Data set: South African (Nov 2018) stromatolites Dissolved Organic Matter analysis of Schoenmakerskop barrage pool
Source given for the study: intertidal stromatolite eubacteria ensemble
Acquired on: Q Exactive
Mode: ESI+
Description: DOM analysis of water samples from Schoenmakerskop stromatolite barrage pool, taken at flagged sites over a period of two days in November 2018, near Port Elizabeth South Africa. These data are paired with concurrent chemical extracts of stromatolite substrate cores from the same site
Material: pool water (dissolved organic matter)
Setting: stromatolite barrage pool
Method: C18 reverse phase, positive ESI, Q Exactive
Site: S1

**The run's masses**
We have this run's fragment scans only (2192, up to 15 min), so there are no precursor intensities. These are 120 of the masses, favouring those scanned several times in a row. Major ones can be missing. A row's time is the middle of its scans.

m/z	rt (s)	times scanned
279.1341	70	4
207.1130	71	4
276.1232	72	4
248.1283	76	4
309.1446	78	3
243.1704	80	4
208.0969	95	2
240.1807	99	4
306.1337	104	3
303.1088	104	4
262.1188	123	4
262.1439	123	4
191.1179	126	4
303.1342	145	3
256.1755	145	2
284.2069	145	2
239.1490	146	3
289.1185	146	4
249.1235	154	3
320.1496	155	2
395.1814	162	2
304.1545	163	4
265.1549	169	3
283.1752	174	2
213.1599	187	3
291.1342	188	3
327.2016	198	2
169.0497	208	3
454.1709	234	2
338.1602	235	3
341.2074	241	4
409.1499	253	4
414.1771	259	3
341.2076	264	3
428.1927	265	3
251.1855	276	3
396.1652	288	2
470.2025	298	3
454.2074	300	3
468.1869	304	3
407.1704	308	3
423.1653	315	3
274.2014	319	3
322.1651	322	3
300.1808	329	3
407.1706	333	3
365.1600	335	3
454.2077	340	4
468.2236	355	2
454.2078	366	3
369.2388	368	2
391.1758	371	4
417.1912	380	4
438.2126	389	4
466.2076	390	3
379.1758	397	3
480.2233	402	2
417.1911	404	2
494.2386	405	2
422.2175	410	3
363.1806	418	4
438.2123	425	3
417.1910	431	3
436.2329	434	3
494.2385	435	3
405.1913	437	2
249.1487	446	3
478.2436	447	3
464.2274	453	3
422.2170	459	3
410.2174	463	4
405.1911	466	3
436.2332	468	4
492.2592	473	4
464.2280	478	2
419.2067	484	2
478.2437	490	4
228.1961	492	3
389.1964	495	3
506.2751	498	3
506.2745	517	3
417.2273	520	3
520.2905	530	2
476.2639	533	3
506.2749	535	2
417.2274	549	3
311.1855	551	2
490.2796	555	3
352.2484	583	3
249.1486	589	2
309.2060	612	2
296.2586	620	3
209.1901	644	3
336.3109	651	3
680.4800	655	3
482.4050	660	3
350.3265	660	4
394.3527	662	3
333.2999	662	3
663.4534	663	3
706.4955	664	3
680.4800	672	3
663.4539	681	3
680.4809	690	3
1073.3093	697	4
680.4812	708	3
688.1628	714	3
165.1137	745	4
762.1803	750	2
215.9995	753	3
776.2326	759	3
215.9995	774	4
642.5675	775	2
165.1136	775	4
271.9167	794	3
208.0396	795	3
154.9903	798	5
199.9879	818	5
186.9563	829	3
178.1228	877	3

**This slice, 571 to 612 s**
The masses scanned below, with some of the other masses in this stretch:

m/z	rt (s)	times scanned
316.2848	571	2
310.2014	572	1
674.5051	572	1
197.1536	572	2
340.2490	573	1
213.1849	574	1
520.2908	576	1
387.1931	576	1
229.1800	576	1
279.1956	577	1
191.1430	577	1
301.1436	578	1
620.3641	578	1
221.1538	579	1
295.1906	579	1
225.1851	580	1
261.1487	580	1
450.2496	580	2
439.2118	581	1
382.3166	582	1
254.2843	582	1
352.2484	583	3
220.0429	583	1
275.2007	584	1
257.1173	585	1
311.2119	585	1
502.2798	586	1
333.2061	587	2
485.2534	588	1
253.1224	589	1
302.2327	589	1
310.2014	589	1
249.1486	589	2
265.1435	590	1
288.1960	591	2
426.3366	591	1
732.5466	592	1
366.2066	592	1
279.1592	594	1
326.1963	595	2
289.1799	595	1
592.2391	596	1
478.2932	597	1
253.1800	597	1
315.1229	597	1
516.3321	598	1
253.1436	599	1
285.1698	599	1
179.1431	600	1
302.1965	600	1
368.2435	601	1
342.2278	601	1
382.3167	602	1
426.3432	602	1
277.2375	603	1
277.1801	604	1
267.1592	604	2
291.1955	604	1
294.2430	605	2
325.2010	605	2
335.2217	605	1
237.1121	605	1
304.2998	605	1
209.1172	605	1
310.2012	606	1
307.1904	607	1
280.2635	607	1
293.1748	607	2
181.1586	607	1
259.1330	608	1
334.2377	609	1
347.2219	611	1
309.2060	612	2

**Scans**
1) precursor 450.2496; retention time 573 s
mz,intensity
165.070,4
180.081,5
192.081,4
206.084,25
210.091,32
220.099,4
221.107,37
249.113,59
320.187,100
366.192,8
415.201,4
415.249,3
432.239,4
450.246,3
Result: Ion C25H32N5O3+, likely [M+H]+ of C25H31N5O3; structure open. Estimated probability 0.71.
Peaks: 450.246 C25H32N5O3+ (precursor); 432.239 C25H30N5O2+ (H2O lost); 366.192 C20H24N5O2+ (C5H8O lost); 320.187 C19H22N5+; 249.113 C15H13N4+; 221.107 C15H13N2+; 210.091 C14H12NO+; 206.084 C14H10N2+•; 180.081 C13H10N+

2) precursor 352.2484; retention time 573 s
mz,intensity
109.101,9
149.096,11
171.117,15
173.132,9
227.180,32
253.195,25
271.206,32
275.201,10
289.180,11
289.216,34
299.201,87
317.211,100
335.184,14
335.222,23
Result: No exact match. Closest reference: Isolactarorufin, CC1(C)CC2C(C1)C(C)(O)C13CC1(COC3=O)C2O ([M+NH4]+ 284.1856), shifted by +68.0626 (+C5H8). That gives C20H30O4 ([M+NH4]+). The formula is firmer than the structure.
Peaks: 335.222 C20H31O4+ (NH3 lost); 317.211 C20H29O3+ (H2O + NH3 lost); 299.201 C20H27O2+ (2 H2O + NH3 lost); 289.216 C19H29O2+ (CH5NO2 lost); 271.206 C19H27O+; 253.195 C19H25+; 227.180 C17H23+; 173.132 C13H17+; 171.117 C13H15+

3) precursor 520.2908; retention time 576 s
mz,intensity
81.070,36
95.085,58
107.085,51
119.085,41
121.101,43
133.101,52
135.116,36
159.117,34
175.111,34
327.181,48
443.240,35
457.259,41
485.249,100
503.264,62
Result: Ion C28H42NO8+, likely [M+NH4]+ of C28H38O8; structure open. Estimated probability 0.78.
Peaks: 503.264 C28H39O8+ (NH3 lost); 457.259 C27H37O6+ (CH5NO2 lost); 327.181 C17H27O6+; 175.111 C12H15O+; 159.117 C12H15+; 135.116 C10H15+; 133.101 C10H13+; 121.101 C9H13+; 119.085 C9H11+; 107.085 C8H11+; 95.085 C7H11+; 81.070 C6H9+

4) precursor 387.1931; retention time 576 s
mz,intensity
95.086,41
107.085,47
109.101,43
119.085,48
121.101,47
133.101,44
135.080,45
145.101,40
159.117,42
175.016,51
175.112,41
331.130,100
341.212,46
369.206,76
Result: Ion formula probably C21H27N2O5+. This scan alone may not settle the call. Estimated probability 0.73.
Peaks: 175.112 C12H15O+; 159.117 C12H15+; 145.101 C11H13+; 135.080 C9H11O+; 133.101 C10H13+; 121.101 C9H13+; 119.085 C9H11+; 109.101 C8H13+; 107.085 C8H11+; 95.086 C7H11+

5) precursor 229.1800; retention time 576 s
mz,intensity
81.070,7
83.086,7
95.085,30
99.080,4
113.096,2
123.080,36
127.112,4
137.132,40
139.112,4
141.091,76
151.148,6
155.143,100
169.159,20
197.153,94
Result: Ion C13H25O3+, likely [M+H]+ of C13H24O3; structure open. Estimated probability 0.99.
Peaks: 197.153 C12H21O2+ (CH4O lost); 169.159 C11H21O+ (C2H4O2 lost); 155.143 C10H19O+ (C3H6O2 lost); 151.148 C11H19+ (C2H6O3 lost); 141.091 C8H13O2+ (C5H12O lost); 139.112 C9H15O+ (C4H10O2 lost); 137.132 C10H17+ (C3H8O3 lost); 123.080 C8H11O+; 99.080 C6H11O+; 95.085 C7H11+; 83.086 C6H11+; 81.070 C6H9+

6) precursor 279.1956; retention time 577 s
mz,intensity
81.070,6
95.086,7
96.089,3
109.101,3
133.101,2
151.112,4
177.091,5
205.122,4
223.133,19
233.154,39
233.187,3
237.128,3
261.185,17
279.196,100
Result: The ion is C17H27O3+. Estimated probability 0.99.
Peaks: 279.196 C17H27O3+ (precursor); 261.185 C17H25O2+ (H2O lost); 233.154 C15H21O2+ (C2H6O lost); 223.133 C13H19O3+ (C4H8 lost); 205.122 C13H17O2+ (C4H10O lost); 177.091 C11H13O2+; 151.112 C10H15O+; 133.101 C10H13+; 109.101 C8H13+; 95.086 C7H11+; 81.070 C6H9+

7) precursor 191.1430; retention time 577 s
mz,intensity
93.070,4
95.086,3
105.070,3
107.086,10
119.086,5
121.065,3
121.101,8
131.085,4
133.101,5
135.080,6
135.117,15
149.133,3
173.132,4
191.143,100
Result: The ion is C13H19O+. Estimated probability 1.00.
Peaks: 191.143 C13H19O+ (precursor); 173.132 C13H17+ (H2O lost); 149.133 C11H17+ (C2H2O lost); 135.117 C10H15+ (C3H4O lost); 135.080 C9H11O+ (C4H8 lost); 133.101 C10H13+ (C3H6O lost); 131.085 C10H11+ (C3H8O lost); 121.101 C9H13+ (C4H6O lost); 121.065 C8H9O+ (C5H10 lost); 119.086 C9H11+ (C4H8O lost); 107.086 C8H11+ (C5H8O lost); 105.070 C8H9+ (C5H10O lost); 95.086 C7H11+ (C6H8O lost); 93.070 C7H9+ (C6H10O lost)

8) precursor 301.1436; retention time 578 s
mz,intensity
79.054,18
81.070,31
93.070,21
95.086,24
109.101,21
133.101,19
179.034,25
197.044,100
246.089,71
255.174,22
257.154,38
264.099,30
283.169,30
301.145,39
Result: Ion formula probably C18H21O4+. This scan alone may not settle the call. Estimated probability 0.89.
Peaks: 301.145 C18H21O4+ (precursor); 257.154 C17H21O2+ (CO2 lost); 246.089 C14H14O4+•; 179.034 C9H7O4+; 133.101 C10H13+; 109.101 C8H13+; 95.086 C7H11+; 93.070 C7H9+; 81.070 C6H9+; 79.054 C6H7+

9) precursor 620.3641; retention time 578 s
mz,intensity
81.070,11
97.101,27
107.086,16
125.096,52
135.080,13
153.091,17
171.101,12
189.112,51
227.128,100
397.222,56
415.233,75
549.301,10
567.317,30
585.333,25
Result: Ion formula probably C30H54NO12+.
Peaks: 567.317 C30H47O10+ (2 H2O + NH3 lost); 415.233 C21H35O8+; 397.222 C21H33O7+; 227.128 C12H19O4+; 189.112 C9H17O4+; 171.101 C9H15O3+; 153.091 C9H13O2+; 135.080 C9H11O+; 125.096 C8H13O+; 107.086 C8H11+; 97.101 C7H13+; 81.070 C6H9+

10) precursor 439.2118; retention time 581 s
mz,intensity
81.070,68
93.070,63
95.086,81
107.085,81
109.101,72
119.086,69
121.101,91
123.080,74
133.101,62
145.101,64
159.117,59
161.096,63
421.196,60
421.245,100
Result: The ion is C26H31O6+. Estimated probability 0.93.
Peaks: 161.096 C11H13O+; 159.117 C12H15+; 145.101 C11H13+; 133.101 C10H13+; 123.080 C8H11O+; 121.101 C9H13+; 119.086 C9H11+; 109.101 C8H13+; 107.085 C8H11+; 95.086 C7H11+; 93.070 C7H9+; 81.070 C6H9+

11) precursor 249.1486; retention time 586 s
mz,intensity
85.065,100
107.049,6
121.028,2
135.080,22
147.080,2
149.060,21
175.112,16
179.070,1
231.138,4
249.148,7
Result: The ion is C15H21O3+. Estimated probability 1.00.
Peaks: 249.148 C15H21O3+ (precursor); 175.112 C12H15O+ (C3H6O2 lost); 149.060 C9H9O2+; 135.080 C9H11O+; 107.049 C7H7O+; 85.065 C5H9O+

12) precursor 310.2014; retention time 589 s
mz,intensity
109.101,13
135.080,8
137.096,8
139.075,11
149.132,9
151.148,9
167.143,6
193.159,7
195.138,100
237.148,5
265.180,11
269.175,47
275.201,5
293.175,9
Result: The ion is C17H28NO4+. Estimated probability 0.99.
Peaks: 293.175 C17H25O4+ (NH3 lost); 269.175 C15H25O4+ (C2H3N lost); 265.180 C16H25O3+ (CH3NO lost); 237.148 C14H21O3+ (C3H7NO lost); 195.138 C12H19O2+; 193.159 C13H21O+; 167.143 C11H19O+; 151.148 C11H19+; 149.132 C11H17+; 139.075 C8H11O2+; 137.096 C9H13O+; 135.080 C9H11O+; 109.101 C8H13+

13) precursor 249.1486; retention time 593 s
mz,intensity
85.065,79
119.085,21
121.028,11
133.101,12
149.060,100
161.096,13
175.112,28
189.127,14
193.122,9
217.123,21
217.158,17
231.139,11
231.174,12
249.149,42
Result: The ion is C15H21O3+. Estimated probability 1.00.
Peaks: 249.149 C15H21O3+ (precursor); 231.139 C15H19O2+ (H2O lost); 217.123 C14H17O2+ (CH4O lost); 193.122 C12H17O2+ (C3H4O lost); 189.127 C13H17O+ (C2H4O2 lost); 175.112 C12H15O+ (C3H6O2 lost); 161.096 C11H13O+ (C4H8O2 lost); 149.060 C9H9O2+; 133.101 C10H13+; 121.028 C7H5O2+; 119.085 C9H11+; 85.065 C5H9O+

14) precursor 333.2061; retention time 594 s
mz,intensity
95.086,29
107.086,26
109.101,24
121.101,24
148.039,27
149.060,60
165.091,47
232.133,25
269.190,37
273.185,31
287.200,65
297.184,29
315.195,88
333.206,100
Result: Ion C20H29O4+, likely [M+H]+ of C20H28O4; structure open. Estimated probability 0.84.
Peaks: 333.206 C20H29O4+ (precursor); 315.195 C20H27O3+ (H2O lost); 297.184 C20H25O2+ (2 H2O lost); 287.200 C19H27O2+ (CH2O2 lost); 273.185 C18H25O2+ (C2H4O2 lost); 269.190 C19H25O+ (CH2O2 + H2O lost); 165.091 C10H13O2+; 149.060 C9H9O2+; 121.101 C9H13+; 109.101 C8H13+; 107.086 C8H11+; 95.086 C7H11+

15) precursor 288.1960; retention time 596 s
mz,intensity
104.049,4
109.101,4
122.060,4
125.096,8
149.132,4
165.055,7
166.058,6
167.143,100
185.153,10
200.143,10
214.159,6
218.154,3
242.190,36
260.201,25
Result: The ion is C18H26NO2+. Estimated probability 0.99.
Peaks: 260.201 C17H26NO+ (CO lost); 242.190 C17H24N+ (CH2O2 lost); 214.159 C15H20N+ (C3H6O2 lost); 200.143 C14H18N+ (C4H8O2 lost); 185.153 C11H21O2+; 167.143 C11H19O+; 149.132 C11H17+; 125.096 C8H13O+; 122.060 C7H8NO+

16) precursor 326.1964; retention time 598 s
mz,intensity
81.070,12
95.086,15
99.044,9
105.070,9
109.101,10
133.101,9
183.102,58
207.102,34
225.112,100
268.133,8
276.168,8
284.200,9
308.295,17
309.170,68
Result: Ion C17H28NO5+, likely [M+NH4]+ of C17H24O5; structure open. Estimated probability 0.86.
Peaks: 309.170 C17H25O5+ (NH3 lost); 225.112 C12H17O4+; 207.102 C12H15O3+; 183.102 C10H15O3+; 133.101 C10H13+; 109.101 C8H13+; 105.070 C8H9+; 99.044 C5H7O2+; 95.086 C7H11+; 81.070 C6H9+

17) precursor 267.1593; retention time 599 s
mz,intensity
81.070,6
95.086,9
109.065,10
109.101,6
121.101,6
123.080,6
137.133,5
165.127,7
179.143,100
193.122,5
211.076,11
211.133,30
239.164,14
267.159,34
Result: The ion is C15H23O4+. Estimated probability 1.00.
Peaks: 267.159 C15H23O4+ (precursor); 239.164 C14H23O3+ (CO lost); 211.133 C12H19O3+ (C3H4O lost); 193.122 C12H17O2+ (C3H6O2 lost); 179.143 C12H19O+ (C3H4O3 lost); 165.127 C11H17O+; 137.133 C10H17+; 123.080 C8H11O+; 121.101 C9H13+; 109.101 C8H13+; 109.065 C7H9O+; 95.086 C7H11+; 81.070 C6H9+

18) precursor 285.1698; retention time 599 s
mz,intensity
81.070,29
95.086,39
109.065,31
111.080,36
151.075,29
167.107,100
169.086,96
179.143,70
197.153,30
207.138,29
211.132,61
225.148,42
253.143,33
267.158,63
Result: The ion is C15H25O5+. Estimated probability 0.99.
Peaks: 267.158 C15H23O4+ (H2O lost); 253.143 C14H21O4+ (CH4O lost); 225.148 C13H21O3+ (C2H4O2 lost); 211.132 C12H19O3+ (C3H6O2 lost); 207.138 C13H19O2+ (C2H6O3 lost); 197.153 C12H21O2+ (C3H4O3 lost); 179.143 C12H19O+; 169.086 C9H13O3+; 167.107 C10H15O2+; 151.075 C9H11O2+; 111.080 C7H11O+; 109.065 C7H9O+; 95.086 C7H11+; 81.070 C6H9+

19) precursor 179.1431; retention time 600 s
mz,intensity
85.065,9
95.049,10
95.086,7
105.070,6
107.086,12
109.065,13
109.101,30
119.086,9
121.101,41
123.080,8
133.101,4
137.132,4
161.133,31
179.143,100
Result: The ion is C12H19O+. Estimated probability 1.00.
Peaks: 179.143 C12H19O+ (precursor); 161.133 C12H17+ (H2O lost); 137.132 C10H17+ (C2H2O lost); 133.101 C10H13+ (C2H6O lost); 123.080 C8H11O+ (C4H8 lost); 121.101 C9H13+ (C3H6O lost); 119.086 C9H11+ (C3H8O lost); 109.101 C8H13+ (C4H6O lost); 109.065 C7H9O+ (C5H10 lost); 107.086 C8H11+ (C4H8O lost); 105.070 C8H9+ (C4H10O lost); 95.086 C7H11+ (C5H8O lost); 95.049 C6H7O+ (C6H12 lost); 85.065 C5H9O+ (C7H10 lost)

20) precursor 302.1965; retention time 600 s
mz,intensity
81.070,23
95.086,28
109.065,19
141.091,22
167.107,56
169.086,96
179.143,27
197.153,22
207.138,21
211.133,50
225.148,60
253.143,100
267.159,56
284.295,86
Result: Ion C15H28NO5+, likely [M+NH4]+ of C15H24O5; structure open. Estimated probability 0.96.
Peaks: 267.159 C15H23O4+ (H2O + NH3 lost); 253.143 C14H21O4+; 225.148 C13H21O3+ (C2H7NO2 lost); 211.133 C12H19O3+ (C3H9NO2 lost); 207.138 C13H19O2+; 197.153 C12H21O2+; 179.143 C12H19O+; 169.086 C9H13O3+; 167.107 C10H15O2+; 141.091 C8H13O2+; 109.065 C7H9O+; 95.086 C7H11+; 81.070 C6H9+

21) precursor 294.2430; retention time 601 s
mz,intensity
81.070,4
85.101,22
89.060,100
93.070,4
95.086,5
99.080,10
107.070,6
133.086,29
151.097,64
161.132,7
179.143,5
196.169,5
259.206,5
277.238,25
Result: The ion is C18H32NO2+. Estimated probability 0.91.
Peaks: 259.206 C18H27O+ (H2O + NH3 lost); 196.169 C12H22NO+ (C6H10O lost); 179.143 C12H19O+; 161.132 C12H17+; 99.080 C6H11O+; 95.086 C7H11+; 85.101 C6H13+; 81.070 C6H9+

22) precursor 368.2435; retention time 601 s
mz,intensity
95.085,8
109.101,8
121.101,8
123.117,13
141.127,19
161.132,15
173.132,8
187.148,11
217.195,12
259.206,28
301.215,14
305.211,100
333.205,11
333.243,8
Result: Ion C20H34NO5+, likely [M+NH4]+ of C20H30O5; structure open. Estimated probability 0.98.
Peaks: 333.205 C20H29O4+ (H2O + NH3 lost); 305.211 C19H29O3+ (CH5NO2 lost); 259.206 C18H27O+; 217.195 C16H25+; 187.148 C14H19+; 173.132 C13H17+; 161.132 C12H17+; 141.127 C9H17O+; 123.117 C9H15+; 121.101 C9H13+; 109.101 C8H13+; 95.085 C7H11+

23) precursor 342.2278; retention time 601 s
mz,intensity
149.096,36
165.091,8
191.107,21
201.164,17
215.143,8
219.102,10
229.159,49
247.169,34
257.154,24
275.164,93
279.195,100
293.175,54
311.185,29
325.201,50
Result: Ion C18H32NO5+, likely [M+NH4]+ of C18H28O5; structure open. Estimated probability 0.99.
Peaks: 325.201 C18H29O5+ (NH3 lost); 311.185 C17H27O5+ (CH5N lost); 293.175 C17H25O4+; 279.195 C17H27O3+ (CH5NO2 lost); 275.164 C17H23O3+; 257.154 C17H21O2+; 247.169 C16H23O2+; 229.159 C16H21O+; 215.143 C15H19O+; 201.164 C15H21+; 165.091 C10H13O2+; 149.096 C10H13O+

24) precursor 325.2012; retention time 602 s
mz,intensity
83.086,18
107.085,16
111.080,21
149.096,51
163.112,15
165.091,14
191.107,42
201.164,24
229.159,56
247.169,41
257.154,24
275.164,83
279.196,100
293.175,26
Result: Appears at about the same time as scan 23, and the two masses fit one molecule, C18H28O5, as [M+NH4]+ there and [M+H]+ here. That would make the ion C18H29O5+.
Peaks: 293.175 C17H25O4+ (CH4O lost); 279.196 C17H27O3+ (CH2O2 lost); 275.164 C17H23O3+; 257.154 C17H21O2+; 247.169 C16H23O2+ (C2H6O3 lost); 229.159 C16H21O+; 201.164 C15H21+; 191.107 C12H15O2+; 165.091 C10H13O2+; 163.112 C11H15O+; 149.096 C10H13O+; 111.080 C7H11O+; 107.085 C8H11+; 83.086 C6H11+

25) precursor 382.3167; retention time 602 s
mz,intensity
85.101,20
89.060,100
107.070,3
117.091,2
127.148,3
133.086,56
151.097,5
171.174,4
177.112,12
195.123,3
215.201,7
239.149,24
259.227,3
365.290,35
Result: Ion C19H44NO6+, likely [M+NH4]+ of C19H40O6; structure open. Estimated probability 1.00. Class: Organooxygen compounds.
Peaks: 365.290 C19H41O6+ (NH3 lost); 239.149 C10H23O6+; 177.112 C8H17O4+; 151.097 C6H15O4+; 133.086 C6H13O3+; 89.060 C4H9O2+; 85.101 C6H13+

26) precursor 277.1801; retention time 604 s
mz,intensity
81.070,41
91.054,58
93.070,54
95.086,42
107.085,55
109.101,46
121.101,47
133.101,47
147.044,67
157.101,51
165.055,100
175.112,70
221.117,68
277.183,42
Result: The ion is C17H25O3+. Estimated probability 0.99.
Peaks: 277.183 C17H25O3+ (precursor); 221.117 C13H17O3+ (C4H8 lost); 175.112 C12H15O+; 165.055 C9H9O3+; 157.101 C12H13+; 147.044 C9H7O2+; 133.101 C10H13+; 121.101 C9H13+; 109.101 C8H13+; 107.085 C8H11+; 95.086 C7H11+; 93.070 C7H9+; 91.054 C7H7+; 81.070 C6H9+

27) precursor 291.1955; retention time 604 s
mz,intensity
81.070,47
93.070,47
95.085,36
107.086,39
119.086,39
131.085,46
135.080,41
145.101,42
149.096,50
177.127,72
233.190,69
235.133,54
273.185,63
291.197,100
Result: The ion is C18H27O3+. Estimated probability 1.00.
Peaks: 291.197 C18H27O3+ (precursor); 273.185 C18H25O2+ (H2O lost); 235.133 C14H19O3+ (C4H8 lost); 233.190 C16H25O+ (C2H2O2 lost); 177.127 C12H17O+; 149.096 C10H13O+; 145.101 C11H13+; 135.080 C9H11O+; 131.085 C10H11+; 119.086 C9H11+; 107.086 C8H11+; 95.085 C7H11+; 93.070 C7H9+; 81.070 C6H9+

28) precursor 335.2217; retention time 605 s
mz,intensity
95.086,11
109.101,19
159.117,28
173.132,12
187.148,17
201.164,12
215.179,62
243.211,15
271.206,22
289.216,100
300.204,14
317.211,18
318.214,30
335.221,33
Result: Ion C20H31O4+, likely [M+H]+ of C20H30O4; structure open. Estimated probability 0.89.
Peaks: 335.221 C20H31O4+ (precursor); 317.211 C20H29O3+ (H2O lost); 289.216 C19H29O2+ (CH2O2 lost); 271.206 C19H27O+ (CH2O2 + H2O lost); 243.211 C18H27+ (C2H4O4 lost); 215.179 C16H23+; 201.164 C15H21+; 187.148 C14H19+; 173.132 C13H17+; 159.117 C12H15+; 109.101 C8H13+; 95.086 C7H11+

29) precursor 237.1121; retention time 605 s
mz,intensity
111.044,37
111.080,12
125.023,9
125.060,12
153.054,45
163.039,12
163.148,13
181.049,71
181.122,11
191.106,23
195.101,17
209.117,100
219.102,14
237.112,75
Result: The ion is C13H17O4+. Estimated probability 0.99.
Peaks: 237.112 C13H17O4+ (precursor); 219.102 C13H15O3+ (H2O lost); 209.117 C12H17O3+ (CO lost); 195.101 C11H15O3+ (C2H2O lost); 191.106 C12H15O2+ (CH2O2 lost); 181.122 C11H17O2+ (C2O2 lost); 181.049 C9H9O4+ (C4H8 lost); 163.039 C9H7O3+ (C4H10O lost); 153.054 C8H9O3+ (C5H8O lost); 125.060 C7H9O2+; 125.023 C6H5O3+; 111.080 C7H11O+; 111.044 C6H7O2+

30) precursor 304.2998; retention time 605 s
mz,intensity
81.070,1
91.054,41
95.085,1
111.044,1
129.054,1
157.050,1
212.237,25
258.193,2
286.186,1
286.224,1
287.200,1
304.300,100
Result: [M]+ of C21H38N: Benzododecinium, CCCCCCCCCCCC[N+](C)(C)Cc1ccccc1, or an isomer much like it. Estimated probability 0.97. Class: Benzene and substituted derivatives.
Peaks: 304.300 C21H38N+ (precursor); 212.237 C14H30N+ (C7H8 lost); 91.054 C7H7+

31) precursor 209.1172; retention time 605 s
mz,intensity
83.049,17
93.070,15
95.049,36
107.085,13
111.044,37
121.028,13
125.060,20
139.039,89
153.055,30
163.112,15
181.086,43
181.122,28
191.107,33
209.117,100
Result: The ion is C12H17O3+. Estimated probability 1.00.
Peaks: 209.117 C12H17O3+ (precursor); 191.107 C12H15O2+ (H2O lost); 181.122 C11H17O2+ (CO lost); 181.086 C10H13O3+ (C2H4 lost); 163.112 C11H15O+ (CH2O2 lost); 153.055 C8H9O3+ (C4H8 lost); 139.039 C7H7O3+ (C5H10 lost); 125.060 C7H9O2+ (C5H8O lost); 121.028 C7H5O2+ (C5H12O lost); 111.044 C6H7O2+ (C6H10O lost); 107.085 C8H11+; 95.049 C6H7O+; 93.070 C7H9+; 83.049 C5H7O+

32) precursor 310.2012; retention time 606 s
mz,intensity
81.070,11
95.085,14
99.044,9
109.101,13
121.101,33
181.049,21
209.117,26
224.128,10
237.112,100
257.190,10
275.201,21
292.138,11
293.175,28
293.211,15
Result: Ion C17H28NO4+, likely [M+NH4]+ of C17H24O4; structure open. Estimated probability 0.92.
Peaks: 293.175 C17H25O4+ (NH3 lost); 237.112 C13H17O4+ (C4H11N lost); 224.128 C12H18NO3+ (C5H10O lost); 209.117 C12H17O3+; 181.049 C9H9O4+; 121.101 C9H13+; 109.101 C8H13+; 99.044 C5H7O2+; 95.085 C7H11+; 81.070 C6H9+

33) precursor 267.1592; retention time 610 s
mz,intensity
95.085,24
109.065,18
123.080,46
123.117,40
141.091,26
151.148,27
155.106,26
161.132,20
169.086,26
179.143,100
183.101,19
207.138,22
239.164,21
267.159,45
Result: Elutes with scan 20, and together they fit one molecule, C15H24O5, as [M+NH4]+ there and [M+H-H2O]+ here. The ion is then C15H23O4+.
Peaks: 267.159 C15H23O4+ (precursor); 239.164 C14H23O3+ (CO lost); 207.138 C13H19O2+ (C2H4O2 lost); 183.101 C10H15O3+ (C5H8O lost); 179.143 C12H19O+ (C3H4O3 lost); 169.086 C9H13O3+ (C6H10O lost); 161.132 C12H17+; 155.106 C9H15O2+; 151.148 C11H19+; 141.091 C8H13O2+; 123.117 C9H15+; 123.080 C8H11O+; 109.065 C7H9O+; 95.085 C7H11+

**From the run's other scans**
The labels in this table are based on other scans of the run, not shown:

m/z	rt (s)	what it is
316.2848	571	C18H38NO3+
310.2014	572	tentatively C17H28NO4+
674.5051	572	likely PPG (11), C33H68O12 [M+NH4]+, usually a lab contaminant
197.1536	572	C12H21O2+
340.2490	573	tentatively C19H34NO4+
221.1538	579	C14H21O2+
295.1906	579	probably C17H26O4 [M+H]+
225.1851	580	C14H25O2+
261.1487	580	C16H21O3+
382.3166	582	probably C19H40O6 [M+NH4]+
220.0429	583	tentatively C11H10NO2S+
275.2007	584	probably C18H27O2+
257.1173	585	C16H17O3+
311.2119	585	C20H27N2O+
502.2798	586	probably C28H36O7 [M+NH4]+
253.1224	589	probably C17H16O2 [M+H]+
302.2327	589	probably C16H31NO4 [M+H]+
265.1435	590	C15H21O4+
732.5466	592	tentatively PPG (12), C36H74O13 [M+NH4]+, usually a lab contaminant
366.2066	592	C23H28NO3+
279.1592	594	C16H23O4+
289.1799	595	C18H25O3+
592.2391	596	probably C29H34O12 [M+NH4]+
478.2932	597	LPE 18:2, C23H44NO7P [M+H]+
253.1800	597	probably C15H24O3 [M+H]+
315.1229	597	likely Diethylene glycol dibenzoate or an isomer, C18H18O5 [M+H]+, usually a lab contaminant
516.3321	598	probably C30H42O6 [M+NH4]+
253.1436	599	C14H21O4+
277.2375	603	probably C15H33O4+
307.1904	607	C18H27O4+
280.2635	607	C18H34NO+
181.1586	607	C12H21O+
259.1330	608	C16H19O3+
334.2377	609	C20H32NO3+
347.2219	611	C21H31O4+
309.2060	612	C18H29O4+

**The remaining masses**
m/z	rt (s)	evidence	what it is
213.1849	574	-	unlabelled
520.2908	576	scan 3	probably C28H38O8 [M+NH4]+
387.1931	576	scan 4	tentatively C21H27N2O5+
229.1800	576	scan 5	probably C13H24O3 [M+H]+
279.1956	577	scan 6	C17H27O3+
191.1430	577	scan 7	C13H19O+
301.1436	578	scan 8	tentatively C18H21O4+
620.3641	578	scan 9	tentatively C30H54NO12+
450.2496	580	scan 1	probably C25H31N5O3 [M+H]+
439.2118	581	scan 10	C26H31O6+
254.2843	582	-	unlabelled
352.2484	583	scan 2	probably C20H30O4 [M+NH4]+
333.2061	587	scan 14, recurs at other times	probably C20H28O4 [M+H]+ (perhaps background, or a peak's tail)
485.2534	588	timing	probably [M+H]+ of the molecule that gives 502.2798 (C28H36O7)
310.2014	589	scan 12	C17H28NO4+
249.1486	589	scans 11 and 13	C15H21O3+
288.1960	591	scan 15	C18H26NO2+
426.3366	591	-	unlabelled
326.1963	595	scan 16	probably C17H24O5 [M+NH4]+
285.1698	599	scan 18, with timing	probably [M+H]+ of the molecule that gives 302.1965 (C15H24O5)
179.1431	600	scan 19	C12H19O+
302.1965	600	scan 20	probably C15H24O5 [M+NH4]+
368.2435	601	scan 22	probably C20H30O5 [M+NH4]+
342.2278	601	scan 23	probably C18H28O5 [M+NH4]+
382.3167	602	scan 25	probably C19H40O6 [M+NH4]+
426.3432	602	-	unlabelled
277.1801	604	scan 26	C17H25O3+
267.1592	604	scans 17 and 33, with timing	probably [M+H-H2O]+ of the molecule that gives 302.1965 (C15H24O5)
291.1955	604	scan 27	C18H27O3+
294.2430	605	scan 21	C18H32NO2+
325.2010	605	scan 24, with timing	probably [M+H]+ of the molecule that gives 342.2278 (C18H28O5)
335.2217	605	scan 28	probably C20H30O4 [M+H]+
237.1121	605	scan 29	C13H17O4+
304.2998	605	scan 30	Benzododecinium or an isomer, C21H38N [M]+, usually a lab contaminant
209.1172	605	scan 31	C12H17O3+
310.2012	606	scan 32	probably C17H24O4 [M+NH4]+
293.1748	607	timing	probably [M+H]+ of the molecule that gives 310.2012 (C17H24O4)

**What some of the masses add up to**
- At 586 s, 2 masses probably come from one molecule, C28H36O7: 502.2798 [M+NH4]+ and 485.2534 [M+H]+.
- At 600 s, 3 masses probably come from one molecule, C15H24O5: 302.1965 [M+NH4]+, 285.1698 [M+H]+ and 267.1592 [M+H-H2O]+.
- At 601 s, 2 masses probably come from one molecule, C18H28O5: 342.2278 [M+NH4]+ and 325.2010 [M+H]+.
- At 606 s, 2 masses probably come from one molecule, C17H24O4: 310.2012 [M+NH4]+ and 293.1748 [M+H]+.